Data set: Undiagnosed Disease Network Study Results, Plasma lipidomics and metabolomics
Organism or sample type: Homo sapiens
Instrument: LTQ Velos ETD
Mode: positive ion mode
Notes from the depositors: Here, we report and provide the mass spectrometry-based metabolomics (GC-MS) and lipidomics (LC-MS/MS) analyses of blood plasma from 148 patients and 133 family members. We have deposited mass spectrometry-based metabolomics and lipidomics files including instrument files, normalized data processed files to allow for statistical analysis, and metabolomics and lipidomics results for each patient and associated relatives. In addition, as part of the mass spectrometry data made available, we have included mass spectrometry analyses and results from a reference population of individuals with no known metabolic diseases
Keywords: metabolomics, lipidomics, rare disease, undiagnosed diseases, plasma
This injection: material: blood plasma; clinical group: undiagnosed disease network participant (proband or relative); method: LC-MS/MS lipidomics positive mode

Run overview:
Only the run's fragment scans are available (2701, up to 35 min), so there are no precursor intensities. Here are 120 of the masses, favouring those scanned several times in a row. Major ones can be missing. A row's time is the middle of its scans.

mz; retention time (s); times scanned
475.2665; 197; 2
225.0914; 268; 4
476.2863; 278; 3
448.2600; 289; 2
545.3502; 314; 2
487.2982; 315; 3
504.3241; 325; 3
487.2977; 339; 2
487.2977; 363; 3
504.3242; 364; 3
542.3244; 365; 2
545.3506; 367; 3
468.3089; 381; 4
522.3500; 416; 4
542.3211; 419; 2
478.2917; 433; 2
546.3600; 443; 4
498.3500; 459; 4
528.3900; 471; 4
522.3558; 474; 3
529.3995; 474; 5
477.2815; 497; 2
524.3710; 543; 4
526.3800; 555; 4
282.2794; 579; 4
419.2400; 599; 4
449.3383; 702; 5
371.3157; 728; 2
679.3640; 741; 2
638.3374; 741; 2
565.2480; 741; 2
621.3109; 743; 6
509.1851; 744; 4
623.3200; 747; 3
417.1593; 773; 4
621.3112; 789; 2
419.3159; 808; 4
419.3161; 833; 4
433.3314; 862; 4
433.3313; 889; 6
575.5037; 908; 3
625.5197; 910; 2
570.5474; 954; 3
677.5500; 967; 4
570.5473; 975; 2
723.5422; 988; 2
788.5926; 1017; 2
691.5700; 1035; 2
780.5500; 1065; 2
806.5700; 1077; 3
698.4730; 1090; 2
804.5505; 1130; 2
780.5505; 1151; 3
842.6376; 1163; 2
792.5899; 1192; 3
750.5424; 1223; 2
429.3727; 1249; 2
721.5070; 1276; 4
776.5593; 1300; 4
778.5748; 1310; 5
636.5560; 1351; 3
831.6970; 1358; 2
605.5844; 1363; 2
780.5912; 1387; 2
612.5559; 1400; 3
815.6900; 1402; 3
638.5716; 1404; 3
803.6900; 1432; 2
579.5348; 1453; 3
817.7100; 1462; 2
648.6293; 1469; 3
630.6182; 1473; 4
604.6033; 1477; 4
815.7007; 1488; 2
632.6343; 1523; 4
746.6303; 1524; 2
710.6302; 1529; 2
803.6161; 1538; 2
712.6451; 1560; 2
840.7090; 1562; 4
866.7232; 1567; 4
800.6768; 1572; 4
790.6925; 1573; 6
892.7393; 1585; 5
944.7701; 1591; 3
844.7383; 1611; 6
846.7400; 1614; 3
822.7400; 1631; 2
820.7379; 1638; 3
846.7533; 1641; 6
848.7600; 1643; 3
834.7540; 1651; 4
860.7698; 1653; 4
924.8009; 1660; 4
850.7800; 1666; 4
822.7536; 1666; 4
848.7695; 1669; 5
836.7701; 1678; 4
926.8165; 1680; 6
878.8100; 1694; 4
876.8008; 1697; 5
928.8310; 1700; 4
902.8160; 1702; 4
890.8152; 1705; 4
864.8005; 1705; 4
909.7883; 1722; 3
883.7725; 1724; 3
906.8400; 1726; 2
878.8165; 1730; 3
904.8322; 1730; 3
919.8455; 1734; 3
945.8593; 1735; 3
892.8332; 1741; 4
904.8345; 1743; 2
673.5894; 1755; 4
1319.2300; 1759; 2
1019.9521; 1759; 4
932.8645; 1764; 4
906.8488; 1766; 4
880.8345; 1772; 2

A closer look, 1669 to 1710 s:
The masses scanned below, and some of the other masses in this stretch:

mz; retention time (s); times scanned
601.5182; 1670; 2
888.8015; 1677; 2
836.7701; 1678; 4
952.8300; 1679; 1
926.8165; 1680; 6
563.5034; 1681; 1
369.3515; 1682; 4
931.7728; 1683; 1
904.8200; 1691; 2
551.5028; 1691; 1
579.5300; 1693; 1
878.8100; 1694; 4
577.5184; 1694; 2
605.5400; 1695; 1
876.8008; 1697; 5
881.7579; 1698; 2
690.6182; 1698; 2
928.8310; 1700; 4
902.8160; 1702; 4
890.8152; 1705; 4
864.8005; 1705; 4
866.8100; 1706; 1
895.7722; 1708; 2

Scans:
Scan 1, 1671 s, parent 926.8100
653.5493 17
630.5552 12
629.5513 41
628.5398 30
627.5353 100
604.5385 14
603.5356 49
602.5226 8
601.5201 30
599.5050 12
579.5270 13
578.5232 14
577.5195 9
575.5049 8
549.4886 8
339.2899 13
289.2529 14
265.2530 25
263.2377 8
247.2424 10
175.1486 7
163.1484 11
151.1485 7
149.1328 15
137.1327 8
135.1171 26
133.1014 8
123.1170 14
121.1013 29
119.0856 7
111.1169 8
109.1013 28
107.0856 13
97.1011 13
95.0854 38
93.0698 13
Tentative composition C59H106NO6+.

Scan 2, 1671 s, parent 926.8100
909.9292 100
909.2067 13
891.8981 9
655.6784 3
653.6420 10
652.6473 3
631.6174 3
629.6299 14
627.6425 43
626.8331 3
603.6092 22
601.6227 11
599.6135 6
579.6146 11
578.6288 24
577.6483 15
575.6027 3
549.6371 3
Tentative composition C59H106NO6+. What was isolated is the M+2 isotope of that ion.

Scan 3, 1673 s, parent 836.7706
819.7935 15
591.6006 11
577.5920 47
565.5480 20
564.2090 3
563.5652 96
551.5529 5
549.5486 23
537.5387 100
Tentative composition C52H102NO6+. This scan alone may not settle the call. Confidence 0.70.
Annotated peaks: 577.5920 C39H77O2+

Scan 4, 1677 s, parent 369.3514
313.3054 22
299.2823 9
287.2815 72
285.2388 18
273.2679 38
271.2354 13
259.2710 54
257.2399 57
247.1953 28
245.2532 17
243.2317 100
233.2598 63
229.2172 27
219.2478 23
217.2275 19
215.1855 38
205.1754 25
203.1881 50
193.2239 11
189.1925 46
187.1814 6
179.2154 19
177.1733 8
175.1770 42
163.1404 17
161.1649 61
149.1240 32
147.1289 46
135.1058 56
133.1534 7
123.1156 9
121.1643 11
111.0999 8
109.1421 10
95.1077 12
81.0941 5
Tentative composition C27H45+. This scan alone may not settle the call. Some main peaks are unassigned, so the spectrum may be mixed.

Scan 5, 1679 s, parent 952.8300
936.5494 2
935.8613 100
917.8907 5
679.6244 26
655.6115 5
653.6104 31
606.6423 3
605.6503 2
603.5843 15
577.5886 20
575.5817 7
Tentative composition C61H110NO6+. Some main peaks are unassigned, so the spectrum may be mixed.

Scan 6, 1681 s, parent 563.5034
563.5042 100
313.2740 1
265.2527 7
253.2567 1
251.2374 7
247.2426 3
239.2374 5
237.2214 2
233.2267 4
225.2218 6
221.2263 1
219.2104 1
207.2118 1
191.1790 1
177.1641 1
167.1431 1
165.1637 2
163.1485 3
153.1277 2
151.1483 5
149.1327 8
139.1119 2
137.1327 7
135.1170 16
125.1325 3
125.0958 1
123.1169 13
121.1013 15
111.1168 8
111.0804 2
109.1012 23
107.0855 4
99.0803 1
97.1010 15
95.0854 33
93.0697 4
Ion formula C36H67O4+; adduct and structure open. Confidence 0.99. Class: Glycerolipids.
Annotated peaks: 563.5042 C36H67O4+ (precursor) | 265.2527 C18H33O+ | 251.2374 C17H31O+ | 247.2426 C18H31+ | 239.2374 C16H31O+ | 237.2214 C16H29O+ | 233.2267 C17H29+ | 225.2218 C15H29O+ | 165.1637 C12H21+ | 163.1485 C12H19+ | 153.1277 C10H17O+ | 151.1483 C11H19+ | 149.1327 C11H17+ | 139.1119 C9H15O+ | 137.1327 C10H17+ | 135.1170 C10H15+ | 125.1325 C9H17+ | 123.1169 C9H15+ | 121.1013 C9H13+ | 111.1168 C8H15+ | 111.0804 C7H11O+ | 109.1012 C8H13+ | 107.0855 C8H11+ | 97.1010 C7H13+ | 95.0854 C7H11+ | 93.0697 C7H9+

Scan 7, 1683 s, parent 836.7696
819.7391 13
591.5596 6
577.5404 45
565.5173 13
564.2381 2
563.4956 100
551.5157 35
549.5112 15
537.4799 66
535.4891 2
Ion formula C52H102NO6+; adduct and structure open.

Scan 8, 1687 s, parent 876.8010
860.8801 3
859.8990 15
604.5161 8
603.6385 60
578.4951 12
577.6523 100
Ion formula C55H106NO6+; adduct and structure open. Confidence 0.98. Class: Glycerolipids. This scan alone may not settle the call.

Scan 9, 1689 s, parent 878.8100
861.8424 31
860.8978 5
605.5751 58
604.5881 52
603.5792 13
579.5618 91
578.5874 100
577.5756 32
Tentative composition C55H106NO6+. What was isolated is the M+2 isotope of that ion.

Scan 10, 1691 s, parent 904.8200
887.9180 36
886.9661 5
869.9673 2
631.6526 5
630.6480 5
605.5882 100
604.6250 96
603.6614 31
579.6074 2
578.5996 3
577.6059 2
Tentative composition C57H108NO6+. What was isolated is the M+2 isotope of that ion.

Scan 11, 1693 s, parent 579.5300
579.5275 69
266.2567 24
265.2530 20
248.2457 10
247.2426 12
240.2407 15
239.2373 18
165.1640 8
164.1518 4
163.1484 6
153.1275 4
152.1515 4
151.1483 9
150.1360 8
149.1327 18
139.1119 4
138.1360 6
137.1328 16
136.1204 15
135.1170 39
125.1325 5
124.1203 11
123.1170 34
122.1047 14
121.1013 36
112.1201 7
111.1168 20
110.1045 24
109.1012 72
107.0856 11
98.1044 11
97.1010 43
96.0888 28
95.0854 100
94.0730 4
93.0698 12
By mass alone: 165.1640 C12H21+, 163.1484 C12H19+, 151.1483 C11H19+, 149.1327 C11H17+, 137.1328 C10H17+, 135.1170 C10H15+, 123.1170 C9H15+, 121.1013 C9H13+, 111.1168 C8H15+, 109.1012 C8H13+, 107.0856 C8H11+, 97.1010 C7H13+, 95.0854 C7H11+, 93.0698 C7H9+.

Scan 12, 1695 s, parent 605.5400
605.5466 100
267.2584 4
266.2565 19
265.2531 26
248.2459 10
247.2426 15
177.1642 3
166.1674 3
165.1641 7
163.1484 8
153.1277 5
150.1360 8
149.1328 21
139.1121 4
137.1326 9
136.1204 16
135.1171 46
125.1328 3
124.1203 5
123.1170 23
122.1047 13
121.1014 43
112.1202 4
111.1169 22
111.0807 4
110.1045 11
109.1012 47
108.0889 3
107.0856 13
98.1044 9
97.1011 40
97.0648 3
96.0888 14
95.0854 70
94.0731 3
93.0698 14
By mass alone: 165.1641 C12H21+, 163.1484 C12H19+, 153.1277 C10H17O+, 149.1328 C11H17+, 139.1121 C9H15O+, 137.1326 C10H17+, 135.1171 C10H15+, 123.1170 C9H15+, 121.1014 C9H13+, 111.1169 C8H15+, 111.0807 C7H11O+, 109.1012 C8H13+, 107.0856 C8H11+, 97.1011 C7H13+, 95.0854 C7H11+, 93.0698 C7H9+. Tentative formulas, best first: C41H69N2O+ 0.15.

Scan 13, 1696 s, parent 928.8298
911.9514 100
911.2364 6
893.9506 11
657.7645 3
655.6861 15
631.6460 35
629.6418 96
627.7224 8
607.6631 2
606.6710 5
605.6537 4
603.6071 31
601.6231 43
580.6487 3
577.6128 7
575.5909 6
Ion formula C59H110NO6+; adduct and structure open. This scan alone may not settle the call.

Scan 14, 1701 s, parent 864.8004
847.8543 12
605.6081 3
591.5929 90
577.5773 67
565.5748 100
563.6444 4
Ion formula C54H106NO6+; adduct and structure open. Confidence 0.98. Class: Glycerolipids. This scan alone may not settle the call.

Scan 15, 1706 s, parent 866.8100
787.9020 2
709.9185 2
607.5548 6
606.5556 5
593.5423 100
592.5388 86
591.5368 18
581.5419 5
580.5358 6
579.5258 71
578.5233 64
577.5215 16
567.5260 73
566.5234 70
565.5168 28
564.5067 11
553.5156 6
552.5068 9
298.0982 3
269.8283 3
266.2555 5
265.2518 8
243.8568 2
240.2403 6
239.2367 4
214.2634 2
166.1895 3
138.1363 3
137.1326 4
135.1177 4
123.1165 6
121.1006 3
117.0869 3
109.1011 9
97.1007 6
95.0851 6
Tentative composition C54H106NO6+. What was isolated is the M+2 isotope of that ion.

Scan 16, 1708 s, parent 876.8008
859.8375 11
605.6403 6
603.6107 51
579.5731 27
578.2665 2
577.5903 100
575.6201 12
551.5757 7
Tentative composition C55H106NO6+.
Annotated peaks: 603.6107 C41H79O2+ | 579.5731 C38H75O3+ | 577.5903 C39H77O2+ | 551.5757 C37H75O2+

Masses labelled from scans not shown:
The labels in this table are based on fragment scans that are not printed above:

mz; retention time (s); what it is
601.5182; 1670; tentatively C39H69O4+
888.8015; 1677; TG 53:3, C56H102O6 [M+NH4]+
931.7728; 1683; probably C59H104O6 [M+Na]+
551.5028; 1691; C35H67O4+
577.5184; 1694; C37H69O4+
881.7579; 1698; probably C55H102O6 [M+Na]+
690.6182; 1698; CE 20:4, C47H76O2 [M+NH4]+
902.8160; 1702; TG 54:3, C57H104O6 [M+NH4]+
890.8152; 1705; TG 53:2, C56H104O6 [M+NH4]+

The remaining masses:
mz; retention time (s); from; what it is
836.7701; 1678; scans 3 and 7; tentatively C52H102NO6+
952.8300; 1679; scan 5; tentatively C61H110NO6+ (the spectrum may be mixed)
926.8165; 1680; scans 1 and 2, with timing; probably [M+NH4]+ of the molecule that gives 931.7728 (C59H104O6)
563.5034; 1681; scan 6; C36H67O4+
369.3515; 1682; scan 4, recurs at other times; tentatively C27H45+ (the spectrum may be mixed) (perhaps background, or a peak's tail)
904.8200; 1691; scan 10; perhaps an isotope peak of C57H108NO6+
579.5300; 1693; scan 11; unknown
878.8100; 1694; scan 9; perhaps an isotope peak of C55H106NO6+
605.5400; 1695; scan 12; unknown
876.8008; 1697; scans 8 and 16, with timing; probably [M+NH4]+ of the molecule that gives 881.7579 (C55H102O6)
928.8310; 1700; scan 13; probably C59H110NO6+
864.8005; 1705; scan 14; probably C54H106NO6+
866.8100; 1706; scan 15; perhaps an isotope peak of C54H106NO6+
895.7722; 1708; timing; probably [M+Na]+ of the molecule that gives 890.8152 (TG 53:2)

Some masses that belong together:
- At 1683 s, 2 masses probably come from one molecule, C59H104O6: 931.7728 [M+Na]+ and 926.8165 [M+NH4]+.
- At 1698 s, 2 masses probably come from one molecule, C55H102O6: 881.7579 [M+Na]+ and 876.8008 [M+NH4]+.
- At 1705 s, 2 masses probably come from one molecule, TG 53:2 (C56H104O6): 890.8152 [M+NH4]+ and 895.7722 [M+Na]+.